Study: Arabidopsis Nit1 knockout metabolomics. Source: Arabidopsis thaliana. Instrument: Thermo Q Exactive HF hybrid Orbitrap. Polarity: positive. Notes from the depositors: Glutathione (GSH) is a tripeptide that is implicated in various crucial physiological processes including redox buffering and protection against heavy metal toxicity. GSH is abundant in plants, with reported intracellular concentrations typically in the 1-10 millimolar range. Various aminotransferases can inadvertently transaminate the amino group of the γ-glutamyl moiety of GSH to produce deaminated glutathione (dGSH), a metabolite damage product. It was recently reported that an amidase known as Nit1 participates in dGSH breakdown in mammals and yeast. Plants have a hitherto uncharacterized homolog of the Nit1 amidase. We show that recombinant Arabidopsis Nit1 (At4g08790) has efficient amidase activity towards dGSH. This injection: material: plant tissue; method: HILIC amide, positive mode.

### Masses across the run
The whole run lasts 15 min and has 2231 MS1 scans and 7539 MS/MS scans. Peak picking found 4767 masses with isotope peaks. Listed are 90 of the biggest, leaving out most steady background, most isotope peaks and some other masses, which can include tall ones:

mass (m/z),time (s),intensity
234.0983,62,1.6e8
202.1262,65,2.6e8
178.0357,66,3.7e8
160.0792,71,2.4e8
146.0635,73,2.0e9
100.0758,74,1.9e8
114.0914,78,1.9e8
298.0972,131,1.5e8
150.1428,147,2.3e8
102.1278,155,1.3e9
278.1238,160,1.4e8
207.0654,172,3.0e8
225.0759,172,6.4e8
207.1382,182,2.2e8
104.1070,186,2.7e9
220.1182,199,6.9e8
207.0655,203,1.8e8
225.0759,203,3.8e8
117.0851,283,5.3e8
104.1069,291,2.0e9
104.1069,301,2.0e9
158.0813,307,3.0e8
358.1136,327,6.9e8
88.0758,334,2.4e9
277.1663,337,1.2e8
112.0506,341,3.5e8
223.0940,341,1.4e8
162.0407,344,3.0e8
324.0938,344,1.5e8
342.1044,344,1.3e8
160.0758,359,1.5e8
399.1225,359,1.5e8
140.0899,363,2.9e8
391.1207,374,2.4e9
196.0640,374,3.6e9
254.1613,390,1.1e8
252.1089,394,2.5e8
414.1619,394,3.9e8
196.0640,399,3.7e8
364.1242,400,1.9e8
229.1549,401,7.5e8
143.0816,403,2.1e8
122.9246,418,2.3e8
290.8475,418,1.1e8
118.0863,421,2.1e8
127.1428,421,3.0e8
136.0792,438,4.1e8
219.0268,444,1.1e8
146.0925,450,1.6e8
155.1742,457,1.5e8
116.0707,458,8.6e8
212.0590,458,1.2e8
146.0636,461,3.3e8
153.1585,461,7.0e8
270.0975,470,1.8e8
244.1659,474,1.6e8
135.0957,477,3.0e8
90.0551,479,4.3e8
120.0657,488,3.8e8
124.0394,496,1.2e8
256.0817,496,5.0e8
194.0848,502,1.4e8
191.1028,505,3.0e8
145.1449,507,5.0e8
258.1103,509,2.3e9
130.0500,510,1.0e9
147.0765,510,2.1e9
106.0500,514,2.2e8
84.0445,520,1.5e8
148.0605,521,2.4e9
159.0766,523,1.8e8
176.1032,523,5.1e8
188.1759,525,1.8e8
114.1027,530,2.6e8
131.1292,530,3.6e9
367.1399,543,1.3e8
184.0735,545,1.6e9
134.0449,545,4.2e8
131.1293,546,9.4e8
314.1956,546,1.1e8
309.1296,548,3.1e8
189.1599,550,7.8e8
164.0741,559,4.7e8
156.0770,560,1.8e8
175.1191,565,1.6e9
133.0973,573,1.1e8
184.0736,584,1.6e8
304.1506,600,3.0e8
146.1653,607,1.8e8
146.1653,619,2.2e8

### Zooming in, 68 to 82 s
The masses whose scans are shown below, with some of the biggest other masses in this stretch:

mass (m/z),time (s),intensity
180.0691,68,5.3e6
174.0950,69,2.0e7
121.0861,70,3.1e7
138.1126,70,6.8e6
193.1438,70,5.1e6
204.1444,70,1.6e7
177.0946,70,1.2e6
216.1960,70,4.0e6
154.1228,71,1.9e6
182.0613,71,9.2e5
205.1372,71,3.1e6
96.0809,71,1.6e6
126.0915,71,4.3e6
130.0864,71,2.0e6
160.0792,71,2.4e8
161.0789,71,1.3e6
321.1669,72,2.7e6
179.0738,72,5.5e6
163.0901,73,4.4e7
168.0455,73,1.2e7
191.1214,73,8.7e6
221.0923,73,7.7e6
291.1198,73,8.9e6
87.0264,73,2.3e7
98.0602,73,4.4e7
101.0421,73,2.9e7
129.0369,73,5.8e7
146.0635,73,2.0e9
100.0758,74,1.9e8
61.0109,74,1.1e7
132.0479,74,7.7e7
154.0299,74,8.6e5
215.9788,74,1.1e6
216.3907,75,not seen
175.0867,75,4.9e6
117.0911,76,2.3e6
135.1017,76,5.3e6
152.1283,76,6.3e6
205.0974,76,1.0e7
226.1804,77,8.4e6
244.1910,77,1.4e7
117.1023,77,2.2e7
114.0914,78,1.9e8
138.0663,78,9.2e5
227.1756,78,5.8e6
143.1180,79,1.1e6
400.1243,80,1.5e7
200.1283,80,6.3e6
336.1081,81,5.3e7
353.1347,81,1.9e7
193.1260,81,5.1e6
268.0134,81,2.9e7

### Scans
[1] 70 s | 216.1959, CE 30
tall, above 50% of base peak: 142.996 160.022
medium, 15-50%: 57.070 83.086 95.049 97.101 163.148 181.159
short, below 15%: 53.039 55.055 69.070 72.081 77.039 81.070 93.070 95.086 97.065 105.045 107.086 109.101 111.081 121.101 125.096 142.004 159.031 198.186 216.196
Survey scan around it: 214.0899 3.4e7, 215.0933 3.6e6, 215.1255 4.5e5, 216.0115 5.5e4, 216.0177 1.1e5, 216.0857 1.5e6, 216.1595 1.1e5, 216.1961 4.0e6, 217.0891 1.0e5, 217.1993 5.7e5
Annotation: Ion formula probably C12H26NO2+. Confidence 0.52.
Peaks:
53.039 = C4H5+
55.055 = C4H7+
57.070 = C4H9+
69.070 = C5H9+
72.081 = C4H10N+
77.039 = C6H5+
81.070 = C6H9+
83.086 = C6H11+
93.070 = C7H9+
95.049 = C6H7O+
95.086 = C7H11+
97.065 = C6H9O+
97.101 = C7H13+
107.086 = C8H11+
109.101 = C8H13+
111.081 = C7H11O+
121.101 = C9H13+
163.148 = C12H19+
181.159 = C12H21O+
198.186 = C12H24NO+
216.196 = C12H26NO2+ (precursor)

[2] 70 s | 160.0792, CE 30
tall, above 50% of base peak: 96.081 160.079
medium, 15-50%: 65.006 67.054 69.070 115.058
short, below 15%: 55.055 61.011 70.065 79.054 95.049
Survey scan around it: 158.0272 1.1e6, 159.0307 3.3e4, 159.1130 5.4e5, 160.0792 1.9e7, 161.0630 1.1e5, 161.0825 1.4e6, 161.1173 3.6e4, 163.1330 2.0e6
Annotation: Composition C7H14NOS+; not identified further. Confidence 0.98.
Peaks:
55.055 = C4H7+
61.011 = C2H5S+
65.006 = CH5OS+
67.054 = C5H7+
69.070 = C5H9+
70.065 = C4H8N+
79.054 = C6H7+
95.049 = C6H7O+
96.081 = C6H10N+
115.058 = C6H11S+
160.079 = C7H14NOS+ (precursor)

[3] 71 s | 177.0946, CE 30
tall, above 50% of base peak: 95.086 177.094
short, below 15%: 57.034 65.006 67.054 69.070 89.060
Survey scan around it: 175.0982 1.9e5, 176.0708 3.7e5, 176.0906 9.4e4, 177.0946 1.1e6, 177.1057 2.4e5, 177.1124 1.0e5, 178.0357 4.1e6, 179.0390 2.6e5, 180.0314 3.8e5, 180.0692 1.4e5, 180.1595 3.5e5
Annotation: Likely formula C8H16O2S ([M+H]+, ion C8H17O2S+). Confidence 0.73.
Peaks:
57.034 = C3H5O+
65.006 = CH5OS+
67.054 = C5H7+
69.070 = C5H9+
95.086 = C7H11+
177.094 = C8H17O2S+ (precursor)

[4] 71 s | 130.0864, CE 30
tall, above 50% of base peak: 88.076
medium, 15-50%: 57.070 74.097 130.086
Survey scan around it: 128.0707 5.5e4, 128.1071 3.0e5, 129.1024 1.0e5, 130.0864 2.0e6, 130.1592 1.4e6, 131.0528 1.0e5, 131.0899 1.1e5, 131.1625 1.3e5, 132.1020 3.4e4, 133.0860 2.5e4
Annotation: Composition C6H12NO2+; not identified further. Confidence 1.00.
Peaks:
57.070 = C4H9+
74.097 = C4H12N+
88.076 = C4H10NO+
130.086 = C6H12NO2+ (precursor)

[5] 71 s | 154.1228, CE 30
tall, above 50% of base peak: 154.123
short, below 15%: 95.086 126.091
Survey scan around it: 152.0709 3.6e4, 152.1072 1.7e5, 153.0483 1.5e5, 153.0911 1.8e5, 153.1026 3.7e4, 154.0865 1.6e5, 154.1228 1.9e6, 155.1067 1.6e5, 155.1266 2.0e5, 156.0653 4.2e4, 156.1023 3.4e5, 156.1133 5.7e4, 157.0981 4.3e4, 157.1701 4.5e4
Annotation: Composition C9H16NO+; not identified further. Confidence 0.99.
Peaks:
95.086 = C7H11+
126.091 = C7H12NO+
154.123 = C9H16NO+ (precursor)

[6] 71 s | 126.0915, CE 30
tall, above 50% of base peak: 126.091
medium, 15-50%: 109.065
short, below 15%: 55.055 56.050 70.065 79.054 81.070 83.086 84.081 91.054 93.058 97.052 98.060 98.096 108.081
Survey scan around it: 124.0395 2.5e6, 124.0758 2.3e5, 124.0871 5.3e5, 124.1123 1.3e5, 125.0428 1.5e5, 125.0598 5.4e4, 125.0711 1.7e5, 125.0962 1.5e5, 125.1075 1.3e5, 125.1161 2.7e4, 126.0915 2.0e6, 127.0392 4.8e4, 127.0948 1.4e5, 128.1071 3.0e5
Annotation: Composition C7H12NO+; not identified further. Confidence 1.00.
Peaks:
55.055 = C4H7+
56.050 = C3H6N+
70.065 = C4H8N+
79.054 = C6H7+
81.070 = C6H9+
83.086 = C6H11+
84.081 = C5H10N+
91.054 = C7H7+
98.060 = C5H8NO+
98.096 = C6H12N+
108.081 = C7H10N+
109.065 = C7H9O+
126.091 = C7H12NO+ (precursor)

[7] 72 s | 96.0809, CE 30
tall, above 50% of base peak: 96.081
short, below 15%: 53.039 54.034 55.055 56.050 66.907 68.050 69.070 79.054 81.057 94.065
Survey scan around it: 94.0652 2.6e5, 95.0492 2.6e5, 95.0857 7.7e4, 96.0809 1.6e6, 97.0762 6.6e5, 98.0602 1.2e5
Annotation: Elutes with scan 2, whose fragments include this mass, so it may be a piece broken off in the ion source. Without that clue: Composition C6H10N+; not identified further. May be an in-source fragment. Confidence 1.00.
Peaks:
53.039 = C4H5+
54.034 = C3H4N+
55.055 = C4H7+
56.050 = C3H6N+
68.050 = C4H6N+
69.070 = C5H9+
79.054 = C6H7+
96.081 = C6H10N+ (precursor)

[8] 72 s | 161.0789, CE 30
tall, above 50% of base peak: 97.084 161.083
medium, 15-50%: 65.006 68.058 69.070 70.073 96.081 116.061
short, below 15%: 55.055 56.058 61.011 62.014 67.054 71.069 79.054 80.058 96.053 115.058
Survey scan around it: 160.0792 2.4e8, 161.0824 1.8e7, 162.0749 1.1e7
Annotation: Low-mass fragments fit 96.081 C6H10N+. The spectrum may be mixed.

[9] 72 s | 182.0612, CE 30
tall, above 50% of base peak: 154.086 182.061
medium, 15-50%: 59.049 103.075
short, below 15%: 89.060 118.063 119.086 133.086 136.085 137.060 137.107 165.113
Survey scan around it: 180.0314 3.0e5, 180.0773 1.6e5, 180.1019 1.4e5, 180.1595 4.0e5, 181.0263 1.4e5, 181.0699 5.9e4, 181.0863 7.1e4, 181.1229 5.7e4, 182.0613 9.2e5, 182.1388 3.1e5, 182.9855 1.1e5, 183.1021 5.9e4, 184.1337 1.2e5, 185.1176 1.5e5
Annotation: Ion formula probably C7H13NNaOS+.

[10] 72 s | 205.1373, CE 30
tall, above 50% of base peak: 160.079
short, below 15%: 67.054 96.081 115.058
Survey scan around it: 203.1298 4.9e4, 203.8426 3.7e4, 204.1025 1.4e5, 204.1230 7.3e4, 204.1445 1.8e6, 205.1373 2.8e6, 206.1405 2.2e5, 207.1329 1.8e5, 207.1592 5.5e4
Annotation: Ion formula probably C9H21N2OS+. Confidence 0.83.
Peaks:
67.054 = C5H7+
96.081 = C6H10N+
115.058 = C6H11S+
160.079 = C7H14NOS+

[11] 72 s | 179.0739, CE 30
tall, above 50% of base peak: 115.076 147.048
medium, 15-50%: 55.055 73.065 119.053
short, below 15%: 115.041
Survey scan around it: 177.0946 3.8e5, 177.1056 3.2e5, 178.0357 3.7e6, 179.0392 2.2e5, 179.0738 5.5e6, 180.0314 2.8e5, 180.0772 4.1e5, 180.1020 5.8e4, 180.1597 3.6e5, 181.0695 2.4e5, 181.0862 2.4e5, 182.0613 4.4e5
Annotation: Likely formula C7H14O3S ([M+H]+, ion C7H15O3S+). Confidence 0.99.
Structure candidates for C7H14O3S [M+H]+, most likely first:
43% methyl 5-methylsulfinylpentanoate, COC(=O)CCCCS(C)=O
57% other
Peaks:
55.055 = C4H7+
73.065 = C4H9O+
115.076 = C6H11O2+
119.053 = C5H11OS+
147.048 = C6H11O2S+

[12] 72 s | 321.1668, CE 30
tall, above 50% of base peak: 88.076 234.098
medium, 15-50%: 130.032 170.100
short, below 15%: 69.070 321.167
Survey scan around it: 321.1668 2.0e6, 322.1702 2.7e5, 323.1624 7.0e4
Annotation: Likely formula C14H28N2O2S2 ([M+H]+, ion C14H29N2O2S2+). Confidence 0.96.
Peaks:
69.070 = C5H9+
88.076 = C4H10NO+
130.032 = C5H8NOS+
170.100 = C9H16NS+
234.098 = C10H20NOS2+
321.167 = C14H29N2O2S2+ (precursor)

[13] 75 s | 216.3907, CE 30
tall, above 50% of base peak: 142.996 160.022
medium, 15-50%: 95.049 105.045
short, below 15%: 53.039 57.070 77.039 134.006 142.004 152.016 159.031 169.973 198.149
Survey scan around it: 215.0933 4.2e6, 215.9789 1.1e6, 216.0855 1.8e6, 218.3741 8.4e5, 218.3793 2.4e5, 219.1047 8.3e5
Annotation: Unknown.

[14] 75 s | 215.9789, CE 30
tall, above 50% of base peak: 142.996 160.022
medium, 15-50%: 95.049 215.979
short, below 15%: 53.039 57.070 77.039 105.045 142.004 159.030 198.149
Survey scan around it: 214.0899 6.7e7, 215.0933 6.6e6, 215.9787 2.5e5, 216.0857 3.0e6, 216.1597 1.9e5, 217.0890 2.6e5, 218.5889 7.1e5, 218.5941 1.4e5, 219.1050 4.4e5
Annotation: Ion formula probably C7H6NO3S2+. This spectrum alone may not be enough to confirm it. Some main peaks are unassigned, so the spectrum may be mixed. The spectrum may be mixed.

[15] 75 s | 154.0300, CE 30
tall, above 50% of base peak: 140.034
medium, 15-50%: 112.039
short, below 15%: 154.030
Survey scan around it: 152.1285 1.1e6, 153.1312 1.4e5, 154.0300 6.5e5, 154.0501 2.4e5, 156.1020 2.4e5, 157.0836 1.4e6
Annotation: Composition C5H9NNaOS+; not identified further. This ion alone may not settle the call. Some main peaks are unassigned, so the spectrum may be mixed.

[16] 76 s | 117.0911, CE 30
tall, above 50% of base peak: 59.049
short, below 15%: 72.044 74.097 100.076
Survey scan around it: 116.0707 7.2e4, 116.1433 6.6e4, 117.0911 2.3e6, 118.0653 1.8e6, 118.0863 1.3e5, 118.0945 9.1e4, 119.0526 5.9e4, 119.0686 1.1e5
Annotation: Composition C6H13O2+; not identified further. Confidence 1.00.
Peaks:
59.049 = C3H7O+

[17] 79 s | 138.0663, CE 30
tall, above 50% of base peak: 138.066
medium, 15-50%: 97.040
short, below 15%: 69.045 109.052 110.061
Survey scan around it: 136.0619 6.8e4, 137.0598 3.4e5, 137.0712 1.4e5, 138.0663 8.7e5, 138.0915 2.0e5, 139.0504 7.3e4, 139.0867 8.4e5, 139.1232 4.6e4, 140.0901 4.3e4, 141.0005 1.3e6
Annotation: Composition C6H8N3O+; not identified further. Confidence 1.00.
Peaks:
69.045 = C3H5N2+
97.040 = C4H5N2O+
138.066 = C6H8N3O+ (precursor)

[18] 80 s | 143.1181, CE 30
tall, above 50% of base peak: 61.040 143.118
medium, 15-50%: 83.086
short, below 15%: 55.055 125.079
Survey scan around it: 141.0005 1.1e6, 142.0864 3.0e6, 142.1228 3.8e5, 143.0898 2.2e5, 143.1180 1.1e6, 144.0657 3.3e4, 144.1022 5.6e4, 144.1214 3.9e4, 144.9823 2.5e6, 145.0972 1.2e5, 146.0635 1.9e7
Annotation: Likely formula C7H14N2O ([M+H]+, ion C7H15N2O+). Confidence 0.94.
Structure candidates for C7H14N2O [M+H]+, most likely first:
38% cyclohexylurea, NC(=O)NC1CCCCC1
62% other
Peaks:
55.055 = C4H7+
83.086 = C6H11+
143.118 = C7H15N2O+ (precursor)

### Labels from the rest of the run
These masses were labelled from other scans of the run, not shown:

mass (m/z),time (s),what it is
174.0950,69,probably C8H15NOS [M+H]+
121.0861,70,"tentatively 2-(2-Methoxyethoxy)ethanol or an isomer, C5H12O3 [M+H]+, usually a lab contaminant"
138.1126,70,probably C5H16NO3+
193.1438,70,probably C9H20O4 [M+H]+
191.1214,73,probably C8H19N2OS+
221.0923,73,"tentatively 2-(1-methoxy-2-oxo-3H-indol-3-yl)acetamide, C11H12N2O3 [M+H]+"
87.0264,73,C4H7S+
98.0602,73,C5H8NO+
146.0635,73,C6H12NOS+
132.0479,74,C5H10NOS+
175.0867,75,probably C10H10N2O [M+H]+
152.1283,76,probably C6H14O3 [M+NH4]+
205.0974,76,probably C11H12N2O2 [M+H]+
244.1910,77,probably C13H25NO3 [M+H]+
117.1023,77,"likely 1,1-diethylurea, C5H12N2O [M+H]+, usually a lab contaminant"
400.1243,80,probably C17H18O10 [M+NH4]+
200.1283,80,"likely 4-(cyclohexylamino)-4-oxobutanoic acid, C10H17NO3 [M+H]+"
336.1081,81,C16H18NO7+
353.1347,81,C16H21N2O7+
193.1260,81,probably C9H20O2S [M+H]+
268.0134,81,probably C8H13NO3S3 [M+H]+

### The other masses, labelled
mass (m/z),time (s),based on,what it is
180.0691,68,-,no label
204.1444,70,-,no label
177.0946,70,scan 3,probably C8H16O2S [M+H]+
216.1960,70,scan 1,tentatively C12H26NO2+
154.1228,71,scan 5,C9H16NO+
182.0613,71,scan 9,tentatively C7H13NNaOS+
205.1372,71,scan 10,tentatively C9H21N2OS+
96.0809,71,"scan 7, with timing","C6H10N+, probably an in-source fragment of the molecule that gives 160.0792 (C7H14NOS+)"
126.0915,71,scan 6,C7H12NO+
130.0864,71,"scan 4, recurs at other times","C6H12NO2+ (perhaps background, or a peak's tail)"
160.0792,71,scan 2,C7H14NOS+
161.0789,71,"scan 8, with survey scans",probably an isotope peak of 160.0792
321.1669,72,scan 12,probably C14H28N2O2S2 [M+H]+
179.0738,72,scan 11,probably C7H14O3S [M+H]+
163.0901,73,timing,probably [M+NH4]+ of the molecule that gives 146.0635 (C6H11NOS)
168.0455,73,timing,probably [M+Na]+ of the molecule that gives 146.0635 (C6H11NOS)
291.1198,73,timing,probably [2M+H]+ of the molecule that gives 146.0635 (C6H11NOS)
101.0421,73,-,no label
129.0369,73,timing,probably [M+H-NH3]+ of the molecule that gives 146.0635 (C6H11NOS)
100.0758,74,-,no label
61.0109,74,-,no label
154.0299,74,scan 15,probably C5H9NNaOS+ (the spectrum may be mixed)
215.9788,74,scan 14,tentatively C7H6NO3S2+ (the spectrum may be mixed)
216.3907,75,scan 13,no label
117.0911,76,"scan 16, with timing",probably [M+H-H2O]+ of the molecule that gives 152.1283 (C6H14O3)
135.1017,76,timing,probably [M+H]+ of the molecule that gives 152.1283 (C6H14O3)
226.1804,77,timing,probably [M+H-H2O]+ of the molecule that gives 244.1910 (C13H25NO3)
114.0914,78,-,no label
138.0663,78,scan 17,C6H8N3O+
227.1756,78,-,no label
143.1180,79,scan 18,probably C7H14N2O [M+H]+

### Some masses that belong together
- At 73 s, 5 masses probably come from one molecule, C6H11NOS: 146.0635 [M+H]+, 168.0455 [M+Na]+, 163.0901 [M+NH4]+, 291.1198 [2M+H]+ and 129.0369 [M+H-NH3]+.
- At 76 s, 3 masses probably come from one molecule, C6H14O3: 152.1283 [M+NH4]+, 135.1017 [M+H]+ and 117.0911 [M+H-H2O]+.
- At 77 s, 2 masses probably come from one molecule, C13H25NO3: 244.1910 [M+H]+ and 226.1804 [M+H-H2O]+.